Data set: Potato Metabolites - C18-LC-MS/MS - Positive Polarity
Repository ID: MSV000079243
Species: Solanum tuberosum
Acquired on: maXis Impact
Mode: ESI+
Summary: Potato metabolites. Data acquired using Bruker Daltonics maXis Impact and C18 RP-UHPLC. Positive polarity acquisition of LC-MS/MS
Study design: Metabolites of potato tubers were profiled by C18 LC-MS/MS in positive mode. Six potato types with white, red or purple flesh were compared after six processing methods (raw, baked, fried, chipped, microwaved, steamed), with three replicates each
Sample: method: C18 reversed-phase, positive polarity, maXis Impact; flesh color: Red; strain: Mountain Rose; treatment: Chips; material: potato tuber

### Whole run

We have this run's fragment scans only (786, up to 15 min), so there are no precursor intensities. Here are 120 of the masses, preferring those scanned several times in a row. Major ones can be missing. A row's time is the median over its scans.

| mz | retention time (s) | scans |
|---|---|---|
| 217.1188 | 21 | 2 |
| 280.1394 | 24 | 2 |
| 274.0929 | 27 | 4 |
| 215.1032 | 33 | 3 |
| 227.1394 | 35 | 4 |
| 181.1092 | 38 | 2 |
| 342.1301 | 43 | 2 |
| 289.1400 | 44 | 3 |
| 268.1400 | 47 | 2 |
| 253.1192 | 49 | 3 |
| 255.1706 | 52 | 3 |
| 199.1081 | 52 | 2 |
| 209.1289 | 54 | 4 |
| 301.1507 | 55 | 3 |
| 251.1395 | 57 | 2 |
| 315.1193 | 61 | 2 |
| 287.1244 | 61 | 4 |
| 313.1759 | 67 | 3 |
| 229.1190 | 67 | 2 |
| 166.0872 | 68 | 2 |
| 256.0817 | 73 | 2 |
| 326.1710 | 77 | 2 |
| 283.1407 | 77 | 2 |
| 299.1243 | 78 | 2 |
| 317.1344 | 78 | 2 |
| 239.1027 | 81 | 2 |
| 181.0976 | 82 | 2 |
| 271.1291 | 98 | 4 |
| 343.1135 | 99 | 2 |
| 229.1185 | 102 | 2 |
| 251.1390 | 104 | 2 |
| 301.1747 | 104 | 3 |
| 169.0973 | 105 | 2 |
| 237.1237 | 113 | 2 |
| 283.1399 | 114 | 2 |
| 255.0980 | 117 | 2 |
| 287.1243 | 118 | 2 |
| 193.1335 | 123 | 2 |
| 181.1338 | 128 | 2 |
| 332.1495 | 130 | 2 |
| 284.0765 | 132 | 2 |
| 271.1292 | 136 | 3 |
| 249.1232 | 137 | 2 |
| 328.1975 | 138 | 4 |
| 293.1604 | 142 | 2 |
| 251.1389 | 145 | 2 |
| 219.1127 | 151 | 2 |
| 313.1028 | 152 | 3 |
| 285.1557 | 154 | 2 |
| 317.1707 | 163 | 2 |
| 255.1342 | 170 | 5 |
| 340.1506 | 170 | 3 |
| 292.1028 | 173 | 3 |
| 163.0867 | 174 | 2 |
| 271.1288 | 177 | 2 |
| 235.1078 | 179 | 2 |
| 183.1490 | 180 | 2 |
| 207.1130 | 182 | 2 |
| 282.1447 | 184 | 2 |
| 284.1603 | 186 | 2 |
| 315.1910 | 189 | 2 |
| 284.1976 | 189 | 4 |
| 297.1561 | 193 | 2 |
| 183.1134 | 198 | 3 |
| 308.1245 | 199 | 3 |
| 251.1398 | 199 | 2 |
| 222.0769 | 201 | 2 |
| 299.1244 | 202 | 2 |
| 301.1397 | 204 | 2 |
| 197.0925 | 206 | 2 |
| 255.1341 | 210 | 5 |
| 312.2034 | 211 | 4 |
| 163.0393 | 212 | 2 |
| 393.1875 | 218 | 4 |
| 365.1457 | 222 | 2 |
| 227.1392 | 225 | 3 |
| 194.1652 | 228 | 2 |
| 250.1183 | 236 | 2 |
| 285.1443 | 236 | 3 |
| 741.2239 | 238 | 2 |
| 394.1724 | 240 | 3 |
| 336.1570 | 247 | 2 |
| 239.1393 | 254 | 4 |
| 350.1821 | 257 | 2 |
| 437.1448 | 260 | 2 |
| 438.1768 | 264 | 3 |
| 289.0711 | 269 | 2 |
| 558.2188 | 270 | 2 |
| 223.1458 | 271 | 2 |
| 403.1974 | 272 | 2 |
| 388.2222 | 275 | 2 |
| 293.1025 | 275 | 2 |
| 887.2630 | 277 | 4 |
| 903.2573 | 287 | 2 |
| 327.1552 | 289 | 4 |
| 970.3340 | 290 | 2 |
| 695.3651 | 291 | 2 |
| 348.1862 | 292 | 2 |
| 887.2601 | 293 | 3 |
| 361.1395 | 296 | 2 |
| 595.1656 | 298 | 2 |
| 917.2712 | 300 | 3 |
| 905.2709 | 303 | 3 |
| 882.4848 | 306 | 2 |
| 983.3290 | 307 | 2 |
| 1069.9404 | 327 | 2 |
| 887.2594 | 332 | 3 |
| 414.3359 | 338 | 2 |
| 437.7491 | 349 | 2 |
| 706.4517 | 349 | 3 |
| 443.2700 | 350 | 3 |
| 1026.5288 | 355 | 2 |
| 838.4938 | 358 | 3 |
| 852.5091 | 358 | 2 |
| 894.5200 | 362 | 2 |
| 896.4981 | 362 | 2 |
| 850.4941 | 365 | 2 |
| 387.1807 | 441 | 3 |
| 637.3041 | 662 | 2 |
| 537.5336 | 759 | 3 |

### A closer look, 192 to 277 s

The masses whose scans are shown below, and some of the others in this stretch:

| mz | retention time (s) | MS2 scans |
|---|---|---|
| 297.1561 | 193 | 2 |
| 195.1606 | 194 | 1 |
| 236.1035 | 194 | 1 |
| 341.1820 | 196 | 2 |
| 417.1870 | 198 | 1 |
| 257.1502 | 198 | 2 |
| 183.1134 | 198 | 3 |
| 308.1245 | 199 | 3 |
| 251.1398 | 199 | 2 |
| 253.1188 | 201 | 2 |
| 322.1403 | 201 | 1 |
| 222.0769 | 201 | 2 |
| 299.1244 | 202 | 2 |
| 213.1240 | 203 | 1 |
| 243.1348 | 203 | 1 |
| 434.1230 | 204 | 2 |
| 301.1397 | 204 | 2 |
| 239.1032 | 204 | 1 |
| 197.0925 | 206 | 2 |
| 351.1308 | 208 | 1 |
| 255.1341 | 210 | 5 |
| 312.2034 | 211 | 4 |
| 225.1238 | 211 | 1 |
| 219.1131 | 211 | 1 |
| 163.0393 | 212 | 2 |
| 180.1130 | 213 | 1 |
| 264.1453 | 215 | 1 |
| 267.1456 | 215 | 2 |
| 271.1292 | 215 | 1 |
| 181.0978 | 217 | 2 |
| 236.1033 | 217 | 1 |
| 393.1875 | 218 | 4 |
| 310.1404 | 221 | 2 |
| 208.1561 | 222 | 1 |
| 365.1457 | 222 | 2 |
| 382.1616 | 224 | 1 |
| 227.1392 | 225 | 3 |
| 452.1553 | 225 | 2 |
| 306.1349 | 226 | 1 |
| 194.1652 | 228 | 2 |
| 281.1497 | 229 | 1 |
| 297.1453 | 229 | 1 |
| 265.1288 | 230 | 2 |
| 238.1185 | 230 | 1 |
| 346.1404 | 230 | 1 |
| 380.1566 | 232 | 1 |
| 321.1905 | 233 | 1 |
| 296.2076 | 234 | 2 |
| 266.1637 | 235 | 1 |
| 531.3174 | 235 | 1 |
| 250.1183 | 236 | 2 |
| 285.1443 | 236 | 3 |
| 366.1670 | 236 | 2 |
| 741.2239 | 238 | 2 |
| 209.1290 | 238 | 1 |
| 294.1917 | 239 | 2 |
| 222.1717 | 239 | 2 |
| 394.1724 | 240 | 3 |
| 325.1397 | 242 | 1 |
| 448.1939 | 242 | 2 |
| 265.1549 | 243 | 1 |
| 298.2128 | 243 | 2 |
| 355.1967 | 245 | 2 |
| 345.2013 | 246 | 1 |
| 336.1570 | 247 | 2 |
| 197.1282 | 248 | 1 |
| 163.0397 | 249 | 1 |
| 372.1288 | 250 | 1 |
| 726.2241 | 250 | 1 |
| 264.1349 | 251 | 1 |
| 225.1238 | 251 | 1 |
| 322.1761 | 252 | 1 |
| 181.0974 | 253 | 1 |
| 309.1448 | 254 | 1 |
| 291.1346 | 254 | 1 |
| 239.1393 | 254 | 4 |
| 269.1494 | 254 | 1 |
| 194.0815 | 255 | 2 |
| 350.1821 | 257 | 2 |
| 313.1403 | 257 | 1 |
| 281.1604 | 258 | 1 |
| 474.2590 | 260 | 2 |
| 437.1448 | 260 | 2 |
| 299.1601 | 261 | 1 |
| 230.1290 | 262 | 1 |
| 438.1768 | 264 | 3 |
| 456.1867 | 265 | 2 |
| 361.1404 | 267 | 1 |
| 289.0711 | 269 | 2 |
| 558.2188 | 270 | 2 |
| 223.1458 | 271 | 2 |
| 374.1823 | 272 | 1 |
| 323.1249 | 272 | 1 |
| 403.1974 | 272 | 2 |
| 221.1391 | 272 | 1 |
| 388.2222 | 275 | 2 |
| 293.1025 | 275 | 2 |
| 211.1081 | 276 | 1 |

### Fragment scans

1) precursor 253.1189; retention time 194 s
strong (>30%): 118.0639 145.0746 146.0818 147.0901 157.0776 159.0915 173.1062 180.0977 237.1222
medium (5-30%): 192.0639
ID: Best ion formula, uncertain: C12H17N2O4+.

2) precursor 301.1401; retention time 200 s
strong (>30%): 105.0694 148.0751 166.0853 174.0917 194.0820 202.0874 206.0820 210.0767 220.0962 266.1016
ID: Ion formula C13H21N2O6+; adduct and structure open.
Peaks: 266.1016 C13H16NO5+ (loss of H2O + NH3); 220.0962 C12H14NO3+; 210.0767 C10H12NO4+ (loss of C3H9NO2); 206.0820 C11H12NO3+; 202.0874 C12H12NO2+; 194.0820 C10H12NO3+; 174.0917 C11H12NO+; 166.0853 C9H12NO2+; 148.0751 C9H10NO+; 105.0694 C8H9+

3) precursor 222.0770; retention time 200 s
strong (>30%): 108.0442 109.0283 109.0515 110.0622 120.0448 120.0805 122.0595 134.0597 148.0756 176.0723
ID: C11H12NO4+; most likely C11H11NO4 as [M+H]+. No structure assigned.
Possible structures for C11H11NO4 [M+H]+ (probability): 1-(4-hydroxyphenyl)-5-oxopyrrolidine-2-carboxylic acid, O=C(O)C1CCC(=O)N1c1ccc(O)cc1 (37%); something else (63%)
Peaks: 148.0756 C9H10NO+ (loss of C2H2O3); 134.0597 C8H8NO+ (loss of C3H4O3); 122.0595 C7H8NO+; 120.0805 C8H10N+; 120.0448 C7H6NO+; 109.0515 C6H7NO+•; 109.0283 C6H5O2+; 108.0442 C6H6NO+

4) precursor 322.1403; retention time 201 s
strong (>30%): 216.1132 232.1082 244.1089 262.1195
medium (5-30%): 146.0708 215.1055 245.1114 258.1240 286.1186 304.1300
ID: C15H20N3O5+; most likely C15H19N3O5 as [M+H]+. No structure assigned.
Peaks: 304.1300 C15H18N3O4+ (loss of H2O); 286.1186 C15H16N3O3+ (loss of 2 H2O); 262.1195 C13H16N3O3+ (loss of C2H4O2); 258.1240 C14H16N3O2+ (loss of CH2O2 + H2O); 244.1089 C13H14N3O2+ (loss of C2H6O3); 232.1082 C12H14N3O2+ (loss of C3H6O3); 216.1132 C12H14N3O+; 215.1055 C14H15O2+; 146.0708 C8H8N3+

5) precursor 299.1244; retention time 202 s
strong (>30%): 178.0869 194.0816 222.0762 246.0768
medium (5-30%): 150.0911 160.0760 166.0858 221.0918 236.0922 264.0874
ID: Best ion formula, uncertain: C13H19N2O6+.
Peaks: 264.0874 C13H14NO5+ (loss of H2O + NH3); 246.0768 C13H12NO4+ (loss of 2 H2O + NH3); 236.0922 C12H14NO4+ (loss of CH5NO2); 222.0762 C11H12NO4+ (loss of C2H7NO2); 221.0918 C11H13N2O3+ (loss of C2H6O3); 194.0816 C10H12NO3+; 178.0869 C10H12NO2+; 166.0858 C9H12NO2+; 160.0760 C10H10NO+; 150.0911 C9H12NO+

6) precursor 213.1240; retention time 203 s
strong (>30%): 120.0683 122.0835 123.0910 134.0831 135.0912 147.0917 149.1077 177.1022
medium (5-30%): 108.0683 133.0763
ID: C10H17N2O3+; most likely C10H16N2O3 as [M+H]+. No structure assigned.
Possible structures for C10H16N2O3 [M+H]+ (probability): 4-(5,6-dimethylpyrazin-2-yl)butane-1,2,3-triol, Cc1ncc(CC(O)C(O)CO)nc1C (13%); Cc1cnc(C)c(CC(O)C(O)CO)n1 (in silico) (6%); Cc1cnc(CC(O)C(O)CO)c(C)n1 (in silico) (3%); something else (78%)
Peaks: 177.1022 C10H13N2O+ (loss of 2 H2O); 149.1077 C9H13N2+ (loss of CH2O2 + H2O); 134.0831 C8H10N2+•; 133.0763 C8H9N2+; 123.0910 C7H11N2+ (loss of C3H6O3); 122.0835 C7H10N2+•; 120.0683 C7H8N2+•; 108.0683 C6H8N2+•

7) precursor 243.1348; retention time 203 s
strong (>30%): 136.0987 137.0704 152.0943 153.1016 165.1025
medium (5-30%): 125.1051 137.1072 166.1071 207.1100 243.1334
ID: C11H19N2O4+; most likely C11H18N2O4 as [M+H]+. No structure assigned.
Peaks: 243.1334 precursor; 165.1025 C9H13N2O+ (loss of C2H6O3); 153.1016 C8H13N2O+ (loss of C3H6O3); 152.0943 C8H12N2O+•; 137.1072 C8H13N2+; 137.0704 C7H9N2O+; 136.0987 C8H12N2+•

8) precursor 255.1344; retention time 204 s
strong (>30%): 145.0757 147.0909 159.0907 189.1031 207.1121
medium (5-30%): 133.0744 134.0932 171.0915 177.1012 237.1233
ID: C12H19N2O4+; most likely C12H18N2O4 as [M+H]+. No structure assigned. A better scan would help confirm this.
Peaks: 237.1233 C12H17N2O3+ (loss of H2O); 207.1121 C11H15N2O2+ (loss of CH4O2); 189.1031 C11H13N2O+; 177.1012 C10H13N2O+ (loss of C2H6O3); 171.0915 C11H11N2+; 159.0907 C10H11N2+; 145.0757 C9H9N2+

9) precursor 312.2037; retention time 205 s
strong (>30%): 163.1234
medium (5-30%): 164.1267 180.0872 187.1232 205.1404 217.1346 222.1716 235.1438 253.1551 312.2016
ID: Formula: undetermined. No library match.

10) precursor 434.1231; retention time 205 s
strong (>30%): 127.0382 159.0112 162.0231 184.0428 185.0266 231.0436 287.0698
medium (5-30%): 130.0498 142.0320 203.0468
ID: C16H24N3O9S+; most likely C16H23N3O9S as [M+H]+. No structure assigned.
Peaks: 287.0698 C11H15N2O5S+; 203.0468 C7H11N2O3S+; 185.0266 C8H9O3S+; 184.0428 C8H10NO2S+; 159.0112 C6H7O3S+; 142.0320 C6H8NOS+; 130.0498 C5H8NO3+; 127.0382 C6H7O3+

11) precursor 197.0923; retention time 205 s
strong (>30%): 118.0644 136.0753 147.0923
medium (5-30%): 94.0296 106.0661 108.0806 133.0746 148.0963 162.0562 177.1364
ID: Ion formula C9H13N2O3+; adduct and structure open.
Peaks: 136.0753 C8H10NO+ (loss of CH3NO2); 118.0644 C8H8N+ (loss of CH5NO3); 108.0806 C7H10N+ (loss of C2H3NO3); 106.0661 C7H8N+ (loss of C2H5NO3); 94.0296 C5H4NO+

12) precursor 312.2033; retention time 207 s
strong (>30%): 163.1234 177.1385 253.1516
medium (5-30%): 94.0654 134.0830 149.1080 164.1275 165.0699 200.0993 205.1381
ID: Small ions: 94.0654 C6H8N+. Formula: undetermined. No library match.

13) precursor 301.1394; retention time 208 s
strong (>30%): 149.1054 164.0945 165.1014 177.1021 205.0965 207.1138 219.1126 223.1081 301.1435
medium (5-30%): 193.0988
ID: Ion formula C13H21N2O6+; adduct and structure open. A better scan would help confirm this.
Peaks: 223.1081 C11H15N2O3+ (loss of C2H6O3); 219.1126 C12H15N2O2+; 207.1138 C11H15N2O2+ (loss of C2H6O4); 205.0965 C11H13N2O2+; 177.1021 C10H13N2O+; 165.1014 C9H13N2O+; 164.0945 C9H12N2O+•

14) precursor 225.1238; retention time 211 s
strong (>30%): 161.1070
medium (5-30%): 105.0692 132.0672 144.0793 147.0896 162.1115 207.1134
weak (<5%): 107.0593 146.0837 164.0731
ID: C11H17N2O3+; most likely C11H16N2O3 as [M+H]+. No structure assigned.
Peaks: 207.1134 C11H15N2O2+ (loss of H2O); 161.1070 C10H13N2+ (loss of CH2O2 + H2O); 107.0593 C6H7N2+; 105.0692 C8H9+

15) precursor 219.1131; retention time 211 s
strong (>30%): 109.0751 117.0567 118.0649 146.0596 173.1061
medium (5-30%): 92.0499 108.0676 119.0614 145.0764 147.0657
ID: Ion formula C12H15N2O2+; adduct and structure open.
Peaks: 173.1061 C11H13N2+ (loss of CH2O2); 146.0596 C9H8NO+ (loss of C3H7NO); 145.0764 C9H9N2+ (loss of C3H6O2); 118.0649 C8H8N+; 117.0567 C8H7N+•; 109.0751 C6H9N2+; 108.0676 C6H8N2+•; 92.0499 C6H6N+

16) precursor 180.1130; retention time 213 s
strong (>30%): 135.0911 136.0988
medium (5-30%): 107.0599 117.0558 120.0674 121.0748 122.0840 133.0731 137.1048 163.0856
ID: C9H14N3O+; most likely C9H13N3O as [M+H]+. No structure assigned.
Peaks: 163.0856 C9H11N2O+ (loss of NH3); 136.0988 C8H12N2+•; 121.0748 C7H9N2+ (loss of C2H5NO); 107.0599 C6H7N2+ (loss of C3H7NO)

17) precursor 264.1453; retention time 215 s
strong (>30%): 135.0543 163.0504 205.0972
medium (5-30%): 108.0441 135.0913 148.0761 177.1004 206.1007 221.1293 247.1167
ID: Best ion formula, uncertain: C12H18N5O2+.
Peaks: 205.0972 C11H13N2O2+ (loss of CH5N3); 177.1004 C8H11N5+•; 163.0504 C8H7N2O2+; 148.0761 C9H10NO+; 135.0543 C7H7N2O+; 108.0441 C6H6NO+

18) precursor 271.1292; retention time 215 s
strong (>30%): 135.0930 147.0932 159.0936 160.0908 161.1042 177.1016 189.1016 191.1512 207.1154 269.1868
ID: C12H19N2O5+; most likely C12H18N2O5 as [M+H]+. No structure assigned. A better scan would help confirm this.
Peaks: 189.1016 C11H13N2O+; 177.1016 C10H13N2O+ (loss of C2H6O4)

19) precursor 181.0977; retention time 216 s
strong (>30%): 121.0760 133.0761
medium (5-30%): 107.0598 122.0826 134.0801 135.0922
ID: Ion formula C9H13N2O2+; adduct and structure open.
Peaks: 133.0761 C8H9N2+ (loss of CH4O2); 122.0826 C7H10N2+•; 121.0760 C7H9N2+ (loss of C2H4O2); 107.0598 C6H7N2+ (loss of C3H6O2)

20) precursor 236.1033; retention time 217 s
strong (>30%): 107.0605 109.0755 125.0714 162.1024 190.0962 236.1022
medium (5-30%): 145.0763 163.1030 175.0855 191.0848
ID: Ion formula C11H14N3O3+; adduct and structure open.
Peaks: 236.1022 precursor; 190.0962 C10H12N3O+ (loss of CH2O2); 175.0855 C10H11N2O+ (loss of CH3NO2); 162.1024 C9H12N3+ (loss of C2H2O3); 145.0763 C9H9N2+ (loss of C2H5NO3); 125.0714 C6H9N2O+; 109.0755 C6H9N2+; 107.0605 C6H7N2+

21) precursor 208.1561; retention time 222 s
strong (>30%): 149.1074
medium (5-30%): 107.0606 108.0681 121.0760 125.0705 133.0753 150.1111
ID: C10H18N5+; most likely C10H17N5 as [M+H]+. No structure assigned.
Peaks: 149.1074 C9H13N2+ (loss of CH5N3); 133.0753 C8H9N2+ (loss of C2H9N3); 121.0760 C7H9N2+ (loss of C3H9N3); 108.0681 C6H8N2+•; 107.0606 C6H7N2+

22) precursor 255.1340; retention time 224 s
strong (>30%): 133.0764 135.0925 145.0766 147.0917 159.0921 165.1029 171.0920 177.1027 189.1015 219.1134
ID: Ion formula C12H19N2O4+; adduct and structure open.
Peaks: 219.1134 C12H15N2O2+ (loss of 2 H2O); 189.1015 C11H13N2O+; 177.1027 C10H13N2O+ (loss of C2H6O3); 171.0920 C11H11N2+; 165.1029 C9H13N2O+ (loss of C3H6O3); 159.0921 C10H11N2+; 145.0766 C9H9N2+; 133.0764 C8H9N2+

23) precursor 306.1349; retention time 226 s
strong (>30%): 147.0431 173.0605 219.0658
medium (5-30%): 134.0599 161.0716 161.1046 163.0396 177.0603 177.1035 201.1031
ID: Best ion formula, uncertain: C16H20NO5+. A better scan would help confirm this.

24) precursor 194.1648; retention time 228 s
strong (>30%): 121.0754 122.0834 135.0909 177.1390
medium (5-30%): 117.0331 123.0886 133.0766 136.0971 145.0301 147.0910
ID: C11H20N3+; most likely C11H19N3 as [M+H]+. No structure assigned.
Peaks: 177.1390 C11H17N2+ (loss of NH3); 122.0834 C7H10N2+•; 121.0754 C7H9N2+ (loss of C4H11N)

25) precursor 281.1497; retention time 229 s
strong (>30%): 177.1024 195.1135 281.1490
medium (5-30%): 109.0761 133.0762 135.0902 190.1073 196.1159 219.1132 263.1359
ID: Tentative formulas, best first: C14H21N2O4+ 0.86. If right, neutral C14H20N2O4, [M+H]+. If C14H21N2O4+: assigned ions: 219.1132 C12H15N2O2+, 195.1135 C10H15N2O2+, 190.1073 C8H16NO4+, 177.1024 C10H13N2O+, 133.0762 C8H9N2+, 109.0761 C6H9N2+. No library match.

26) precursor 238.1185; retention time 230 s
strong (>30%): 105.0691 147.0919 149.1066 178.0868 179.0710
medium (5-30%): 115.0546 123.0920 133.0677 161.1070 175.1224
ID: Best ion formula, uncertain: C11H16N3O3+. This ion alone may not settle the call.
Peaks: 179.0710 C10H11O3+ (loss of CH5N3); 178.0868 C10H12NO2+ (loss of CH4N2O); 161.1070 C10H13N2+ (loss of CH3NO3); 149.1066 C9H13N2+ (loss of C2H3NO3); 123.0920 C7H11N2+; 115.0546 C9H7+; 105.0691 C8H9+

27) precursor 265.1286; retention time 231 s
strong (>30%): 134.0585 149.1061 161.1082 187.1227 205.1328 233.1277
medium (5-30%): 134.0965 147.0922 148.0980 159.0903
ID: C12H17N4O3+; most likely C12H16N4O3 as [M+H]+. No structure assigned. A better scan would help confirm this.
Possible structures for C12H16N4O3 [M+H]+ (probability): [N-]=[N+]=NCCCNC(=O)CCc1ccc(O)c(O)c1 (in silico) (13%); N-(3-azidopropyl)-3-(2,5-dihydroxyphenyl)propanamide, [N-]=[N+]=NCCCNC(=O)CCc1cc(O)ccc1O (3%); something else (84%)
Peaks: 161.1082 C10H13N2+; 159.0903 C10H11N2+; 149.1061 C9H13N2+; 134.0965 C9H12N+; 134.0585 C6H6N4+•

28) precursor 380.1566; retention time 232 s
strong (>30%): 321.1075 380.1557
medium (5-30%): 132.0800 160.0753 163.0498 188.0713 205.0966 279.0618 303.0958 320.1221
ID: C16H22N5O6+; most likely C16H21N5O6 as [M+H]+. No structure assigned.
Peaks: 380.1557 precursor; 321.1075 C15H17N2O6+ (loss of CH5N3); 320.1221 C15H18N3O5+ (loss of CH4N2O); 279.0618 C12H11N2O6+; 205.0966 C11H13N2O2+; 188.0713 C11H10NO2+; 163.0498 C8H7N2O2+; 160.0753 C10H10NO+; 132.0800 C9H10N+

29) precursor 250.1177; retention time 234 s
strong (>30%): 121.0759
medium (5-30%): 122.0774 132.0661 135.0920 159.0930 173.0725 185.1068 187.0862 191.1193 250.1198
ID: Best ion formula, uncertain: C12H16N3O3+. A better scan would help confirm this.
Possible structures for C12H17N3O4 [M+H-H2O]+ (probability): Agaritine, NC(CCC(=O)NNc1ccc(CO)cc1)C(=O)O (28%); something else (72%)
Peaks: 250.1198 precursor; 187.0862 C11H11N2O+ (loss of CH5NO2); 132.0661 C5H10NO3+; 121.0759 C7H9N2+

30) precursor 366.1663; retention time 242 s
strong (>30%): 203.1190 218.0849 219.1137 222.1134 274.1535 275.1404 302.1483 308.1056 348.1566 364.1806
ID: Best ion formula, uncertain: C17H24N3O6+. This ion alone may not settle the call.
Peaks: 348.1566 C17H22N3O5+ (loss of H2O); 302.1483 C16H20N3O3+ (loss of CH2O2 + H2O); 275.1404 C15H19N2O3+ (loss of C2H5NO3); 274.1535 C15H20N3O2+ (loss of C2H4O4); 222.1134 C12H16NO3+; 219.1137 C12H15N2O2+; 218.0849 C15H10N2+•; 203.1190 C12H15N2O+

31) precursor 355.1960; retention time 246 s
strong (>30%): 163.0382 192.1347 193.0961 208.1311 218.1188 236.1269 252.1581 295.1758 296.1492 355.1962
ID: Neutral losses: C2H4O2 to 295.1758. Formula: undetermined. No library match.

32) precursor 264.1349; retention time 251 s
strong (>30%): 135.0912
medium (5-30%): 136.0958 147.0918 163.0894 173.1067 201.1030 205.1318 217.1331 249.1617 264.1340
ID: Tentative formulas, best first: C13H18N3O3+ 0.43. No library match.

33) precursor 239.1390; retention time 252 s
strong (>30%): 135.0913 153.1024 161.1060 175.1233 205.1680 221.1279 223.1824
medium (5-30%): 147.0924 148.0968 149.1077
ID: C12H19N2O3+; most likely C12H18N2O3 as [M+H]+. No structure assigned.
Possible structures for C12H18N2O3 [M+H]+ (probability): N-[3-[bis(2-hydroxyethyl)amino]phenyl]acetamide, CC(=O)Nc1cccc(N(CCO)CCO)c1 (15%); something else (85%)
Peaks: 221.1279 C12H17N2O2+ (loss of H2O); 175.1233 C11H15N2+ (loss of CH2O2 + H2O); 161.1060 C10H13N2+ (loss of C2H6O3); 153.1024 C8H13N2O+ (loss of C4H6O2); 149.1077 C9H13N2+ (loss of C3H6O3); 148.0968 C6H14NO3+ (loss of C6H5N)

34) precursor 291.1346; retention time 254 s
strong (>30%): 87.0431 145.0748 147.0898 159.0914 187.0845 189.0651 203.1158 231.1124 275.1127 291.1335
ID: C15H19N2O4+; most likely C15H18N2O4 as [M+H]+. No structure assigned.
Peaks: 291.1335 precursor; 231.1124 C13H15N2O2+ (loss of C2H4O2); 189.0651 C10H9N2O2+; 159.0914 C10H11N2+; 145.0748 C9H9N2+; 87.0431 C4H7O2+

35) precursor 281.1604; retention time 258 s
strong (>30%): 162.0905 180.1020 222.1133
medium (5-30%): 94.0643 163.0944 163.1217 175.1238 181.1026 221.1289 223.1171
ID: Tentative formulas, best first: C13H21N4O3+ 0.34. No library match.

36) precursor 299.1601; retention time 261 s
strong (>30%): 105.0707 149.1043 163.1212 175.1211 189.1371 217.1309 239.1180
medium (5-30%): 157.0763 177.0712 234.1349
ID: Best ion formula, uncertain: C14H23N2O5+. A better scan would help confirm this.

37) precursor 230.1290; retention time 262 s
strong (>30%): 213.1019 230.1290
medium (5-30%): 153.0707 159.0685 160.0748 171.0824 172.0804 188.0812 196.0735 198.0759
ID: C13H16N3O+; most likely C13H15N3O as [M+H]+. No structure assigned. A better scan would help confirm this.
Peaks: 230.1290 precursor; 213.1019 C13H13N2O+ (loss of NH3); 188.0812 C10H10N3O+ (loss of C3H6); 160.0748 C10H10NO+ (loss of C3H6N2); 159.0685 C10H9NO+•; 153.0707 C12H9+ (loss of CH7N3O)

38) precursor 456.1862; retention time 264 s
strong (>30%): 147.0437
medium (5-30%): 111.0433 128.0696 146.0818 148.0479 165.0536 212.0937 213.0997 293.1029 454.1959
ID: C21H30NO10+; most likely C21H29NO10 as [M+H]+. No structure assigned.
Peaks: 293.1029 C15H17O6+; 165.0536 C9H9O3+; 147.0437 C9H7O2+; 146.0818 C6H12NO3+; 128.0696 C6H10NO2+; 111.0433 C6H7O2+

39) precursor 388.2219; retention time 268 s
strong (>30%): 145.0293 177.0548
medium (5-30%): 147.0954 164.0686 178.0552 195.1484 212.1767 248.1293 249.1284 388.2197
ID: Best ion formula, uncertain: C21H30N3O4+. A better scan would help confirm this.
Peaks: 388.2197 precursor; 249.1284 C18H17O+; 248.1293 C14H18NO3+; 195.1484 C11H19N2O+; 177.0548 C10H9O3+; 145.0293 C9H5O2+

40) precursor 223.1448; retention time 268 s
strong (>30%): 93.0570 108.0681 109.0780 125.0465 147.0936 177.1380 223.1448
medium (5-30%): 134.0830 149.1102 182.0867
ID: Ion formula C12H19N2O2+; adduct and structure open. A better scan would help confirm this. Much of the strong signal is not assigned to this ion.

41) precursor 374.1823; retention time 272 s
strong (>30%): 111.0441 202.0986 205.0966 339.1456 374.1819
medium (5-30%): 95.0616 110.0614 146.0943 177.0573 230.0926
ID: Neutral losses: H2O + NH3 to 339.1456. Formula: undetermined. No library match.

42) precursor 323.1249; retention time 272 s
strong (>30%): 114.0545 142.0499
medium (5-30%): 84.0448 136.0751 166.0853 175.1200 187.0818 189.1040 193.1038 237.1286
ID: Small ions: 142.0499 C6H8NO3+, 114.0545 C5H8NO2+, 84.0448 C4H6NO+. Formula: undetermined. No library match.

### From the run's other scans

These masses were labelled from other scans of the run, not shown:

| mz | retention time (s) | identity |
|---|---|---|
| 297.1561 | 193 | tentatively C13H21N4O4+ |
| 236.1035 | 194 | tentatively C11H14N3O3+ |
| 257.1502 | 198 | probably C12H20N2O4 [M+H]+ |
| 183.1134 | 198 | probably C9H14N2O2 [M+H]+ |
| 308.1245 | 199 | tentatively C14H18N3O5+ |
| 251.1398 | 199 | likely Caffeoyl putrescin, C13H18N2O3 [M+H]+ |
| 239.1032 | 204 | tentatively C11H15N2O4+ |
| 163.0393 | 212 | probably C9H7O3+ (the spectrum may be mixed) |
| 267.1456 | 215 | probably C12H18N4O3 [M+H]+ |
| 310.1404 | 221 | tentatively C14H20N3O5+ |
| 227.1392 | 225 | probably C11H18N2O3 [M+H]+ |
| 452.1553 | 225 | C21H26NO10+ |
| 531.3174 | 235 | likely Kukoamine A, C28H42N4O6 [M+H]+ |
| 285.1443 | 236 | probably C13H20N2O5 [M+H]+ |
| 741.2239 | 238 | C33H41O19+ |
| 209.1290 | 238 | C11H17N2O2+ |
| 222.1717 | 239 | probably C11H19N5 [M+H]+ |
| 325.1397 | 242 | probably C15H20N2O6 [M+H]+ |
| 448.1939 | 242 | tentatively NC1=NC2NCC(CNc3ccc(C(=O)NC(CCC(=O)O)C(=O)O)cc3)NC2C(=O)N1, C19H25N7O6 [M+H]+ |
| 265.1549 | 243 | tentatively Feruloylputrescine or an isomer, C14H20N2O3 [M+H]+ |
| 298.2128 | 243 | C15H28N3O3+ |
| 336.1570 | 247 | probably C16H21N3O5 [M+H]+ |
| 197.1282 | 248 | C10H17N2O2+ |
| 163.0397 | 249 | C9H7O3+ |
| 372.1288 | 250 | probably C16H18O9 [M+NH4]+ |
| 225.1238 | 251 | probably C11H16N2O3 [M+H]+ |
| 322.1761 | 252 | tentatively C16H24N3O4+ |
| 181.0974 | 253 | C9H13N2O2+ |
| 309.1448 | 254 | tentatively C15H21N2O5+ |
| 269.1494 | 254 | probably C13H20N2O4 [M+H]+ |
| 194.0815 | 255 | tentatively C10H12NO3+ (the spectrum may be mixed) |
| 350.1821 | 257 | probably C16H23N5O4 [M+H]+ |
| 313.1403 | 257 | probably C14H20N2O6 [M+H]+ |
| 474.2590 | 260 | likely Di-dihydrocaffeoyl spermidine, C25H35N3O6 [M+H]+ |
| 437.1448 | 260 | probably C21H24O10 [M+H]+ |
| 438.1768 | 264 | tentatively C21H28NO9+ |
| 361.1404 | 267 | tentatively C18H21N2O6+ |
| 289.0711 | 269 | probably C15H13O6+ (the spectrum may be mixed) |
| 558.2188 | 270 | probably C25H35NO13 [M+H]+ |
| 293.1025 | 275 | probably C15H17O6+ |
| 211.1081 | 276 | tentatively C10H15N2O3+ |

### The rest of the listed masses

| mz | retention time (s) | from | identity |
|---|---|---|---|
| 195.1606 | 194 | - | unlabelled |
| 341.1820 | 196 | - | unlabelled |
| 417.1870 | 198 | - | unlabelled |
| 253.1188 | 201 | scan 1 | tentatively C12H17N2O4+ |
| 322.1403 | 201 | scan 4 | probably C15H19N3O5 [M+H]+ |
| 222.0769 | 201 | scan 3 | probably C11H11NO4 [M+H]+ |
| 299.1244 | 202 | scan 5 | tentatively C13H19N2O6+ |
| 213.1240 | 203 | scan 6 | probably C10H16N2O3 [M+H]+ |
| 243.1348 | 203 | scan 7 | probably C11H18N2O4 [M+H]+ |
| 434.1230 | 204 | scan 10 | probably C16H23N3O9S [M+H]+ |
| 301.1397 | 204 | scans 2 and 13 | C13H21N2O6+ |
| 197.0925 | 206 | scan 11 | C9H13N2O3+ |
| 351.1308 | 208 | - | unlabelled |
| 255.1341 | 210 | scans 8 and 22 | probably C12H18N2O4 [M+H]+ |
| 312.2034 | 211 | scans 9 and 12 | unlabelled |
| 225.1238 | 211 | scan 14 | probably C11H16N2O3 [M+H]+ |
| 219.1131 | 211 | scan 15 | C12H15N2O2+ |
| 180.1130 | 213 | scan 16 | probably C9H13N3O [M+H]+ |
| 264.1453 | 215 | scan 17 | tentatively C12H18N5O2+ |
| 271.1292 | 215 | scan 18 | probably C12H18N2O5 [M+H]+ |
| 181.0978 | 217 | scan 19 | C9H13N2O2+ |
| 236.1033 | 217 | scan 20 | C11H14N3O3+ |
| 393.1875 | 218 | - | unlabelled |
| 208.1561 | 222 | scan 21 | probably C10H17N5 [M+H]+ |
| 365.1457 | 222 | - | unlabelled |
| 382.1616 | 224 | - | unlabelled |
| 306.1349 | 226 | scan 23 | tentatively C16H20NO5+ |
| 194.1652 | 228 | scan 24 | probably C11H19N3 [M+H]+ |
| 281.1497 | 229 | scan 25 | unlabelled |
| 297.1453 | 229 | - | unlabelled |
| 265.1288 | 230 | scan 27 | probably C12H16N4O3 [M+H]+ |
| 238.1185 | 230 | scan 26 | tentatively C11H16N3O3+ |
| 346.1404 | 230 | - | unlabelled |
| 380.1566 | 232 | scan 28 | probably C16H21N5O6 [M+H]+ |
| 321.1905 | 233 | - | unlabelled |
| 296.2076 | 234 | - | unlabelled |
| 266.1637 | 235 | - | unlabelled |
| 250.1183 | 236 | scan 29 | tentatively C12H16N3O3+ |
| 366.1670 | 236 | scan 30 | tentatively C17H24N3O6+ |
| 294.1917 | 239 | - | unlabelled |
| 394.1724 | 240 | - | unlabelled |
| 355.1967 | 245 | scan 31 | unlabelled |
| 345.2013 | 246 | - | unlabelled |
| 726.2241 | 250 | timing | probably [2M+NH4]+ of the molecule that gives 372.1288 (C16H18O9) |
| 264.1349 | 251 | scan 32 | unlabelled |
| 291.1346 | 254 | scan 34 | probably C15H18N2O4 [M+H]+ |
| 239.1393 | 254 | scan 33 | probably C12H18N2O3 [M+H]+ |
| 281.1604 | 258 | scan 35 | unlabelled |
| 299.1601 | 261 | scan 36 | tentatively C14H23N2O5+ |
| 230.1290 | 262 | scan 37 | probably C13H15N3O [M+H]+ |
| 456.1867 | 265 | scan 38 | probably C21H29NO10 [M+H]+ |
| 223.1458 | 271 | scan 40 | probably C12H19N2O2+ (the spectrum may be mixed) |
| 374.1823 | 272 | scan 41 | unlabelled |
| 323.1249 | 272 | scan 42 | unlabelled |
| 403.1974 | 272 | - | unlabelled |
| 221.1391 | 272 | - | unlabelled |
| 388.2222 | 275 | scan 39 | tentatively C21H30N3O4+ |

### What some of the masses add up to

- At 250 s, 2 masses probably come from one molecule, C16H18O9: 372.1288 [M+NH4]+ and 726.2241 [2M+NH4]+.